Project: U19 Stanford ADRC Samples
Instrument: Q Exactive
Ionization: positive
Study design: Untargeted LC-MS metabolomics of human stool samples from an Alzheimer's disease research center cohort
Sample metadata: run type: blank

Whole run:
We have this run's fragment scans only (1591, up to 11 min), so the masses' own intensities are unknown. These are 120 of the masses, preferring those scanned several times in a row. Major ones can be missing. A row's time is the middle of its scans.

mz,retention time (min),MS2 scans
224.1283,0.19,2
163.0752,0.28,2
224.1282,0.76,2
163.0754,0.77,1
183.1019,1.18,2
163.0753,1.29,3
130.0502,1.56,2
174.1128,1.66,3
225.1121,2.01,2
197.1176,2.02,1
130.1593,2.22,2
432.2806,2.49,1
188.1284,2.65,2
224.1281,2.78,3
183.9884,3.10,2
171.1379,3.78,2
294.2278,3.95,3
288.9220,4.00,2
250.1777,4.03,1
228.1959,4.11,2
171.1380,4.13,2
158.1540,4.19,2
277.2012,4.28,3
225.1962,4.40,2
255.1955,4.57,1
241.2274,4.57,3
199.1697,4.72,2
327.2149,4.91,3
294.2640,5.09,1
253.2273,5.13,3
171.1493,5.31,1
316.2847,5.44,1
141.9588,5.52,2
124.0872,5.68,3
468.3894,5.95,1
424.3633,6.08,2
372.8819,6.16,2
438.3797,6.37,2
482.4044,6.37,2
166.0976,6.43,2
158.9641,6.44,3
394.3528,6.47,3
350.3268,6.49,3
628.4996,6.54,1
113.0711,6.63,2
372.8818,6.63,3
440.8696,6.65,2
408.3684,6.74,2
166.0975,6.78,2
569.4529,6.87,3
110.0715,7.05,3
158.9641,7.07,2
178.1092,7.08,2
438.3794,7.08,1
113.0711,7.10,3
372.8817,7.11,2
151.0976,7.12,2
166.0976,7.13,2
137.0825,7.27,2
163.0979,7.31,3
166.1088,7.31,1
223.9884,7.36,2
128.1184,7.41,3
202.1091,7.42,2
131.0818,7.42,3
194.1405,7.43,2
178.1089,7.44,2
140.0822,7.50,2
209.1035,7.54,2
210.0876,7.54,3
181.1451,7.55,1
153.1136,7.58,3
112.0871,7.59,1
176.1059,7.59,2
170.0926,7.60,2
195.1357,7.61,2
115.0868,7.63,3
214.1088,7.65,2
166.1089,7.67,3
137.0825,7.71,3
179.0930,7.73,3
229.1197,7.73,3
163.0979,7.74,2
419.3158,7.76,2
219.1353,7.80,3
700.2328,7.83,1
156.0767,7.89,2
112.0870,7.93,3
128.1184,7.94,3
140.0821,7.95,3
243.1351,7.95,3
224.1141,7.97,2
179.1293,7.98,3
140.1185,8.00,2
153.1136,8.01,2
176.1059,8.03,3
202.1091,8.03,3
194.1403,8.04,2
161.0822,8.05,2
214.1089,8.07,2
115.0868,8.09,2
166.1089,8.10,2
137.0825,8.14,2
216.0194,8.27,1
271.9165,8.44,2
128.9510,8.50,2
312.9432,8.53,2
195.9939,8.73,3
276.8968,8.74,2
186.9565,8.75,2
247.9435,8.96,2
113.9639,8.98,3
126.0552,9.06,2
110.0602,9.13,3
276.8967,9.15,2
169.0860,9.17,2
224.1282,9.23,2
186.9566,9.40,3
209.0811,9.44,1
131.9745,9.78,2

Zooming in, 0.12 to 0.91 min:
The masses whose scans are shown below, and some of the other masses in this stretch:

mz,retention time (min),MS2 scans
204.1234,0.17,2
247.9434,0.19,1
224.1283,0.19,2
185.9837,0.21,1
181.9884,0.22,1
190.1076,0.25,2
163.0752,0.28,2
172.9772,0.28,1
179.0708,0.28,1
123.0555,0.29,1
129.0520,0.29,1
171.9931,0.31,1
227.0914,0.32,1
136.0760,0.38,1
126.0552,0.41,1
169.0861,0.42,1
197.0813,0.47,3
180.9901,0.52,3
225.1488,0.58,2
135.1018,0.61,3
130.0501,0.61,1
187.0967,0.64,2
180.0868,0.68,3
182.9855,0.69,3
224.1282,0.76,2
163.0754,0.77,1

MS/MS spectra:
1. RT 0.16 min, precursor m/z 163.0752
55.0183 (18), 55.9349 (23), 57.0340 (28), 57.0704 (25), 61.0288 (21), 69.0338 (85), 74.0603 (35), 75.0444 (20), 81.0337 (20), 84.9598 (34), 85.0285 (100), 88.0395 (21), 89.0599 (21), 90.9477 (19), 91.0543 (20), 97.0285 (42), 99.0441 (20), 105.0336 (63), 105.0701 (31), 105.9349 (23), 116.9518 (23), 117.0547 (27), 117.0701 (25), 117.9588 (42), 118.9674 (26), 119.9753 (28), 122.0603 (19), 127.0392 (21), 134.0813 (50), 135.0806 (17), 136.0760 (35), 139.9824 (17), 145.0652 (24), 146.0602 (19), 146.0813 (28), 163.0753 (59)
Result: Ion formula C10H11O2+; adduct and structure open. Estimated probability 0.99.
Peak assignments:
55.0183 C3H3O+
57.0340 C3H5O+
61.0288 C2H5O2+
69.0338 C4H5O+ loss of C6H6O
75.0444 C3H7O2+ loss of C7H4
81.0337 C5H5O+ loss of C5H6O
85.0285 C4H5O2+ loss of C6H6
91.0543 C7H7+ loss of C3H4O2
97.0285 C5H5O2+ loss of C5H6
99.0441 C5H7O2+ loss of C5H4
105.0336 C7H5O+ loss of C3H6O
105.0701 C8H9+ loss of C2H2O2
117.0701 C9H9+ loss of CH2O2
135.0806 C9H11O+ loss of CO
145.0652 C10H9O+ loss of H2O
163.0753 C10H11O2+ precursor

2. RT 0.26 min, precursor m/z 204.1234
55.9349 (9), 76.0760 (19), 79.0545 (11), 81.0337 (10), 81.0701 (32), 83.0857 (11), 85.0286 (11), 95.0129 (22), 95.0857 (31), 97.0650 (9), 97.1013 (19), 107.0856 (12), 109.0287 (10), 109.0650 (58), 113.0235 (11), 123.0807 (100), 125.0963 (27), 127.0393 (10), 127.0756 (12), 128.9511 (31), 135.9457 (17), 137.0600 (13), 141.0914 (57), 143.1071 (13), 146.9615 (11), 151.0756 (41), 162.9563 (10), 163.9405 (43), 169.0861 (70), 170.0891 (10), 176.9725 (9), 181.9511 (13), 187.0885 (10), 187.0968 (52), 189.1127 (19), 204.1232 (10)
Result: Ion formula C9H18NO4+; adduct and structure open. Estimated probability 1.00.
Peak assignments:
79.0545 C6H7+
81.0337 C5H5O+
81.0701 C6H9+
83.0857 C6H11+
85.0286 C4H5O2+
95.0129 C5H3O2+
95.0857 C7H11+
97.0650 C6H9O+
97.1013 C7H13+
107.0856 C8H11+
109.0287 C6H5O2+
109.0650 C7H9O+
123.0807 C8H11O+
125.0963 C8H13O+ loss of CH5NO3
127.0393 C6H7O3+
127.0756 C7H11O2+ loss of C2H7NO2
137.0600 C8H9O2+
141.0914 C8H13O2+ loss of CH5NO2
143.1071 C8H15O2+ loss of CH3NO2
151.0756 C9H11O2+ loss of 2 H2O + NH3
169.0861 C9H13O3+ loss of H2O + NH3
187.0968 C9H15O4+ loss of NH3
204.1232 C9H18NO4+ precursor

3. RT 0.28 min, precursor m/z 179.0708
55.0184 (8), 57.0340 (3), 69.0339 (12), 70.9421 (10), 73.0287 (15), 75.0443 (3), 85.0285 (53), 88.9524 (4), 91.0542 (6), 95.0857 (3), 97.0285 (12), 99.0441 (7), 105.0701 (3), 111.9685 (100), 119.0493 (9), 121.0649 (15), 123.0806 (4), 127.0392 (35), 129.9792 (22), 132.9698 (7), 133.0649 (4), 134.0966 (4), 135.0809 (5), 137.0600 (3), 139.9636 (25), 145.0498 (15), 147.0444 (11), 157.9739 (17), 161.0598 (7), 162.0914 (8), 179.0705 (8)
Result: Neutral losses: CH4O to 147.0444. Low-mass fragments fit 135.0809 C9H11O+, 127.0392 C6H7O3+, 121.0649 C8H9O+, 99.0441 C5H7O2+, 97.0285 C5H5O2+, 91.0542 C7H7+, 85.0285 C4H5O2+, 73.0287 C3H5O2+, 69.0339 C4H5O+, 55.0184 C3H3O+.

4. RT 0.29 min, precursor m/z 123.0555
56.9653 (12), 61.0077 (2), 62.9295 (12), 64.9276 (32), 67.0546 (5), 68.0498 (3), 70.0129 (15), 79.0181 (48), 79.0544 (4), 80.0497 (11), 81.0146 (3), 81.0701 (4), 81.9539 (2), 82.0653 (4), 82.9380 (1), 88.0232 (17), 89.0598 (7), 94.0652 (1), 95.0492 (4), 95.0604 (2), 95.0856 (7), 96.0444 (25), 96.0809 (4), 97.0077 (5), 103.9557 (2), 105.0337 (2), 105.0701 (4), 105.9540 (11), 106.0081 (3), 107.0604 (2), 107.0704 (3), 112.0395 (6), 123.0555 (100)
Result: Ion C6H7N2O+, likely [M+H]+ of C6H6N2O; structure open.

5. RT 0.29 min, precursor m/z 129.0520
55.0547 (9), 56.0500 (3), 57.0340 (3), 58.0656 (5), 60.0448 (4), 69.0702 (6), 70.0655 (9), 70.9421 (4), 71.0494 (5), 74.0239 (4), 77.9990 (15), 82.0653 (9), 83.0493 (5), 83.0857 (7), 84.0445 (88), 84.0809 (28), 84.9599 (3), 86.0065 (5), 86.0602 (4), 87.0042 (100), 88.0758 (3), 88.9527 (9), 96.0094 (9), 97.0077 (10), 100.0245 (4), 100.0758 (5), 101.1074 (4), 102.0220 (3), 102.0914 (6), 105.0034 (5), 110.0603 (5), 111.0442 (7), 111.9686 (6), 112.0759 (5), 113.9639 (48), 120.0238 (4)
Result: Neutral losses: C3H6 to 87.0042. Low-mass fragments fit 84.0445 C4H6NO+.

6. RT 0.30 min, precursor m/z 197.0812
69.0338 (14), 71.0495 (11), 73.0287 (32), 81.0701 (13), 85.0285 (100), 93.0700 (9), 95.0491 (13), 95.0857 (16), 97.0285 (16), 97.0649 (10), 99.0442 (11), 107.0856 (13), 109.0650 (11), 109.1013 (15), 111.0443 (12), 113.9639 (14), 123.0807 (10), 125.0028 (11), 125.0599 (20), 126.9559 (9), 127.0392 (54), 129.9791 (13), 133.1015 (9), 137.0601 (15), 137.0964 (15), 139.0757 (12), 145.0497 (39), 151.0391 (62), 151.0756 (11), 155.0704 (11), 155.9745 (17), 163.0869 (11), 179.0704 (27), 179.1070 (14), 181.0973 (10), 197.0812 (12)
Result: Best formula C10H12O4 as [M+H]+; not identified further.
Peak assignments:
69.0338 C4H5O+
71.0495 C4H7O+
73.0287 C3H5O2+
81.0701 C6H9+
85.0285 C4H5O2+
93.0700 C7H9+
95.0491 C6H7O+
95.0857 C7H11+
97.0285 C5H5O2+
97.0649 C6H9O+
99.0442 C5H7O2+ loss of C5H6O2
107.0856 C8H11+ loss of C2H2O4
109.0650 C7H9O+ loss of C3H4O3
109.1013 C8H13+ loss of C2O4
111.0443 C6H7O2+ loss of C4H6O2
123.0807 C8H11O+ loss of C2H2O3
125.0599 C7H9O2+ loss of C3H4O2
127.0392 C6H7O3+ loss of C4H6O
137.0601 C8H9O2+ loss of C2H4O2
139.0757 C8H11O2+ loss of C2H2O2
145.0497 C6H9O4+ loss of C4H4
151.0391 C8H7O3+ loss of C2H6O
151.0756 C9H11O2+ loss of CH2O2
155.0704 C8H11O3+ loss of C2H2O
179.0704 C10H11O3+ loss of H2O
197.0812 C10H13O4+ precursor

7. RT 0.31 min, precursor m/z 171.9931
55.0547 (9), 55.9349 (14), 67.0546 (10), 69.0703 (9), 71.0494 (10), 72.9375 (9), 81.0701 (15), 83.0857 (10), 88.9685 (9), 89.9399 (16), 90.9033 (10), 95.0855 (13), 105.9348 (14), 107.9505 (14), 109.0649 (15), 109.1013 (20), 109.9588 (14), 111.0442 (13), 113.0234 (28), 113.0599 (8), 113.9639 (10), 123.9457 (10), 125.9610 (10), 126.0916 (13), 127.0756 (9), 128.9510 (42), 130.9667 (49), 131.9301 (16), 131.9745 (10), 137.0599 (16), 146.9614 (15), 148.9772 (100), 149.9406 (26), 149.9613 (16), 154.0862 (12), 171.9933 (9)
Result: Likely iron adduct ion: FeC4H8N2O2+. A better scan would help confirm this. Estimated probability 0.85.

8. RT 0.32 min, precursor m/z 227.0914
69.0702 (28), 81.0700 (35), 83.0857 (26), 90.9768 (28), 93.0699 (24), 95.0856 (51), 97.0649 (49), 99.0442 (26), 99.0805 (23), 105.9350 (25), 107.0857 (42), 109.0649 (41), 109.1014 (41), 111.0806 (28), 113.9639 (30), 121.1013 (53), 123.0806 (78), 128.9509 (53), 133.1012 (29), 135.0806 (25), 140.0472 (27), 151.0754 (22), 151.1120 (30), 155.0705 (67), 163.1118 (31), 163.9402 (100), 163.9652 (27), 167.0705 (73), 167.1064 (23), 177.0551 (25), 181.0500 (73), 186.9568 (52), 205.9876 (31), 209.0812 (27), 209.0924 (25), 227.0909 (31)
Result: Ion C11H15O5+, likely [M+H]+ of C11H14O5; structure open. Estimated probability 0.97.
Peak assignments:
69.0702 C5H9+
81.0700 C6H9+
83.0857 C6H11+
93.0699 C7H9+
95.0856 C7H11+
97.0649 C6H9O+
99.0442 C5H7O2+
99.0805 C6H11O+
107.0857 C8H11+
109.0649 C7H9O+
109.1014 C8H13+
111.0806 C7H11O+
121.1013 C9H13+
123.0806 C8H11O+
135.0806 C9H11O+ loss of C2H4O4
140.0472 C7H8O3+•
151.0754 C9H11O2+ loss of C2H4O3
155.0705 C8H11O3+ loss of C3H4O2
167.0705 C9H11O3+ loss of C2H4O2
177.0551 C10H9O3+
181.0500 C9H9O4+ loss of C2H6O
209.0812 C11H13O4+ loss of H2O
227.0909 C11H15O5+ precursor

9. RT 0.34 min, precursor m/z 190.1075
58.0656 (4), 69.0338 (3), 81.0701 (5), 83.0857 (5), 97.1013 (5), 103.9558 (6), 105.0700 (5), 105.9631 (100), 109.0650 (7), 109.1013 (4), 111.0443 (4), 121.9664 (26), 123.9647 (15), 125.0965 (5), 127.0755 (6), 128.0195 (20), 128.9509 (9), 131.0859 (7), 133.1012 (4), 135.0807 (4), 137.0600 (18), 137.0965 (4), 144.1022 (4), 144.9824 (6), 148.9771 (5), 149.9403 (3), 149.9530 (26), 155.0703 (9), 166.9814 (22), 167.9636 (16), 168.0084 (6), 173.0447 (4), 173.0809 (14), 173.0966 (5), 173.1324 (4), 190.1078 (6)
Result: Best ion formula, uncertain: C8H16NO4+. Much of the strong signal is not assigned to this ion.

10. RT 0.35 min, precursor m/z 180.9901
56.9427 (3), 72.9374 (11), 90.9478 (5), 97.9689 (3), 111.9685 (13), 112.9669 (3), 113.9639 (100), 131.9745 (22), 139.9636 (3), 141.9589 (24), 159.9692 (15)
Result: Likely inorganic or metal-containing ion. Estimated probability 0.80.

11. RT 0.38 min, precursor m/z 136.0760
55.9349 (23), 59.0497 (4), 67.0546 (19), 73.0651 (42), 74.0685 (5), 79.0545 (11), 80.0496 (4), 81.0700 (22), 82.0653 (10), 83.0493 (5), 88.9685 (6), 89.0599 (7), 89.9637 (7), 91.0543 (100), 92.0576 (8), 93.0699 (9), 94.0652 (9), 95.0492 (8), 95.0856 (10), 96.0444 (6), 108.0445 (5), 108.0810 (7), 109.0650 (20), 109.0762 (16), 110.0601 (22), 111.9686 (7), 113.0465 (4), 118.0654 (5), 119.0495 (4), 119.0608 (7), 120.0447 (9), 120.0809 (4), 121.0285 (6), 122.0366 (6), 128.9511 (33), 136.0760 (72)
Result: Ion formula C8H10NO+; adduct and structure open. Estimated probability 0.98.
Peak assignments:
59.0497 C3H7O+ loss of C5H3N
67.0546 C5H7+ loss of C3H3NO
79.0545 C6H7+ loss of C2H3NO
81.0700 C6H9+ loss of C2HNO
82.0653 C5H8N+ loss of C3H2O
83.0493 C5H7O+ loss of C3H3N
91.0543 C7H7+ loss of CH3NO
93.0699 C7H9+ loss of HNCO
94.0652 C6H8N+ loss of C2H2O
95.0492 C6H7O+ loss of C2H3N
96.0444 C5H6NO+ loss of C3H4
108.0445 C6H6NO+ loss of C2H4
108.0810 C7H10N+ loss of CO
109.0650 C7H9O+ loss of HCN
110.0601 C6H8NO+ loss of C2H2
118.0654 C8H8N+ loss of H2O
120.0447 C7H6NO+ loss of CH4
136.0760 C8H10NO+ precursor

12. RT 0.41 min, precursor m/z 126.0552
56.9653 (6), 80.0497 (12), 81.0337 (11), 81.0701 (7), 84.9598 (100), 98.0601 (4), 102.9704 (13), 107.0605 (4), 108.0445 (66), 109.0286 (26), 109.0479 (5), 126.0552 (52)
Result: Ion C6H8NO2+, likely [M+H]+ of C6H7NO2; structure open. Estimated probability 0.95. Class: Phenols.
Possible structures for C6H7NO2 [M+H]+ (probability):
4-aminobenzene-1,3-diol, Nc1ccc(O)cc1O, p=7%
4-Aminocatechol, Nc1ccc(O)c(O)c1, p=7%
3-aminobenzene-1,2-diol, Nc1cccc(O)c1O, p=7%
2-aminobenzene-1,3-diol, Nc1c(O)cccc1O, p=5%
aminohydroquinone, Nc1cc(O)ccc1O, p=4%
other, p=70%
Peak assignments:
80.0497 C5H6N+ loss of CH2O2
81.0337 C5H5O+ loss of CH3NO
98.0601 C5H8NO+ loss of CO
108.0445 C6H6NO+ loss of H2O
109.0286 C6H5O2+ loss of NH3
126.0552 C6H8NO2+ precursor

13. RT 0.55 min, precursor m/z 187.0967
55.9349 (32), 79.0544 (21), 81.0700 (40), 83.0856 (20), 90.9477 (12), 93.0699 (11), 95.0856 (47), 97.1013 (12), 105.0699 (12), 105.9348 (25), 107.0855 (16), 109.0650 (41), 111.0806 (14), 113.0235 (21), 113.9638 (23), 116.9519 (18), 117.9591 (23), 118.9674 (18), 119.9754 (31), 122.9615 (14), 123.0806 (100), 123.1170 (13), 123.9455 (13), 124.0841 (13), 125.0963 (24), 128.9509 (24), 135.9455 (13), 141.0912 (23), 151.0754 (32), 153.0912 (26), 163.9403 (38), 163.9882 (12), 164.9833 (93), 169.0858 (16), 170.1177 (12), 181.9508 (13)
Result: Ion C9H15O4+, likely [M+H]+ of C9H14O4; structure open. Estimated probability 0.92.
Peak assignments:
79.0544 C6H7+
81.0700 C6H9+
83.0856 C6H11+
93.0699 C7H9+ loss of C2H6O4
95.0856 C7H11+ loss of C2H4O4
97.1013 C7H13+ loss of C2H2O4
105.0699 C8H9+
107.0855 C8H11+ loss of CH4O4
109.0650 C7H9O+ loss of C2H6O3
111.0806 C7H11O+ loss of C2H4O3
113.0235 C5H5O3+ loss of C4H10O
123.0806 C8H11O+ loss of CH2O2 + H2O
125.0963 C8H13O+ loss of CH2O3
141.0912 C8H13O2+ loss of CH2O2
151.0754 C9H11O2+ loss of 2 H2O
169.0858 C9H13O3+ loss of H2O

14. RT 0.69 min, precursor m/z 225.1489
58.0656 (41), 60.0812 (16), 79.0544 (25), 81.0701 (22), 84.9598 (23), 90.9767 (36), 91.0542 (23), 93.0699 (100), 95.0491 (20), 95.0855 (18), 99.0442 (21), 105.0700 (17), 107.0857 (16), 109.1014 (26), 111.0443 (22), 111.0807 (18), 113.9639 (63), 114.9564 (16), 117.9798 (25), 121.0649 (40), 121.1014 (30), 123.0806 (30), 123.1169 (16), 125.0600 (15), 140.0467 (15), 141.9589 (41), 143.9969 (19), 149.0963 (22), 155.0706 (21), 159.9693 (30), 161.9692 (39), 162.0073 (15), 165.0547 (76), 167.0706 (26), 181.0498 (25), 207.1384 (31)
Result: Ion C13H21O3+, likely [M+H]+ of C13H20O3; structure open. Estimated probability 0.95.
Peak assignments:
79.0544 C6H7+
81.0701 C6H9+
91.0542 C7H7+
93.0699 C7H9+
95.0491 C6H7O+
95.0855 C7H11+
99.0442 C5H7O2+
105.0700 C8H9+
107.0857 C8H11+
109.1014 C8H13+
111.0443 C6H7O2+
111.0807 C7H11O+
121.0649 C8H9O+
121.1014 C9H13+
123.0806 C8H11O+
123.1169 C9H15+
125.0600 C7H9O2+
140.0467 C7H8O3+•
149.0963 C10H13O+ loss of C3H8O2
155.0706 C8H11O3+ loss of C5H10
167.0706 C9H11O3+ loss of C4H10
207.1384 C13H19O2+ loss of H2O

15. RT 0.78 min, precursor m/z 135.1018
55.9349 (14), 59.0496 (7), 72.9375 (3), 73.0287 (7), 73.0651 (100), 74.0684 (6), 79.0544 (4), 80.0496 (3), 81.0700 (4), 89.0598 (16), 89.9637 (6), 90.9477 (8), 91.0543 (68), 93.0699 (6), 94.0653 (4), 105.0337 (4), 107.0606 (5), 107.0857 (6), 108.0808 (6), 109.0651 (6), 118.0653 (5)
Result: Ion C6H15O3+, likely [M+H]+ of C6H14O3; structure open. Estimated probability 0.95. Class: Organooxygen compounds.
Possible structures for C6H14O3 [M+H]+ (probability):
2-(2-Ethoxyethoxy)ethanol, CCOCCOCCO, p=62%
other, p=38%
Peak assignments:
59.0496 C3H7O+ loss of C3H8O2
73.0287 C3H5O2+
73.0651 C4H9O+ loss of C2H6O2
81.0700 C6H9+ loss of 3 H2O
89.0598 C4H9O2+ loss of C2H6O

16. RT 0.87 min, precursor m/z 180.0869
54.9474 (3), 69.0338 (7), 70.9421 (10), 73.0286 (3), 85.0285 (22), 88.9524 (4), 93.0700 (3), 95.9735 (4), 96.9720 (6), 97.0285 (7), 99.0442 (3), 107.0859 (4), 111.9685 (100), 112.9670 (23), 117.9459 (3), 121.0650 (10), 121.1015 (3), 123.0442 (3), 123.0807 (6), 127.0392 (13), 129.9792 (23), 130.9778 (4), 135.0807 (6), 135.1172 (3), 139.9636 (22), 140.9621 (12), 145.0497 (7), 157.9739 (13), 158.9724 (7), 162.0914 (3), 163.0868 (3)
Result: Ion C6H14NO5+, likely [M+NH4]+ of C6H10O5; structure open. Much of the strong signal is not assigned to this ion.

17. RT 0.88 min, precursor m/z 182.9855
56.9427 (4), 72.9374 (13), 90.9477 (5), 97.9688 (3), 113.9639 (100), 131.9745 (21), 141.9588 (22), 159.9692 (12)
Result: Likely inorganic or metal-containing ion. Estimated probability 0.80.

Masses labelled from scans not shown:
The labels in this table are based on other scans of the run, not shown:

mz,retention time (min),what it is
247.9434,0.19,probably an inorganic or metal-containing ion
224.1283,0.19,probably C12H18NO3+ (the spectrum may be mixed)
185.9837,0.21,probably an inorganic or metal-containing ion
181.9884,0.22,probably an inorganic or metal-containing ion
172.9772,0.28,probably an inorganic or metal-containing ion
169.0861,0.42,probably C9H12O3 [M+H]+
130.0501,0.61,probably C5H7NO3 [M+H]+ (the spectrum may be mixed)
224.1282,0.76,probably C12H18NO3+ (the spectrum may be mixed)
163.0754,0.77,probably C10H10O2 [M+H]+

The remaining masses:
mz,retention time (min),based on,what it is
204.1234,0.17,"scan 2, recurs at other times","C9H18NO4+ (perhaps background, or a peak's tail)"
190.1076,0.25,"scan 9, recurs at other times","tentatively C8H16NO4+ (the spectrum may be mixed) (perhaps background, or a peak's tail)"
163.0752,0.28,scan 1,C10H11O2+
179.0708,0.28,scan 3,not assigned
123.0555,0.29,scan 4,probably C6H6N2O [M+H]+
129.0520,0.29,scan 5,not assigned
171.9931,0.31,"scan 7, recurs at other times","probably an iron adduct ion (perhaps background, or a peak's tail)"
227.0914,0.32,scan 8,probably C11H14O5 [M+H]+
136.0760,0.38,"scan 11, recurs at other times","C8H10NO+ (perhaps background, or a peak's tail)"
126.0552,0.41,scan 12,probably C6H7NO2 [M+H]+
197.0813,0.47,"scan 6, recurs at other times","probably C10H12O4 [M+H]+ (perhaps background, or a peak's tail)"
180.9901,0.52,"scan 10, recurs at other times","probably an inorganic or metal-containing ion (perhaps background, or a peak's tail)"
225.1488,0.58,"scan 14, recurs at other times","probably C13H20O3 [M+H]+ (perhaps background, or a peak's tail)"
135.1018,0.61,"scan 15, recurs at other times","probably C6H14O3 [M+H]+ (perhaps background, or a peak's tail)"
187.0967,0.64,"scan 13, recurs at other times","probably C9H14O4 [M+H]+ (perhaps background, or a peak's tail)"
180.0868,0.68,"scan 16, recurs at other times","probably C6H10O5 [M+NH4]+ (the spectrum may be mixed) (perhaps background, or a peak's tail)"
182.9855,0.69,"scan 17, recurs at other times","probably an inorganic or metal-containing ion (perhaps background, or a peak's tail)"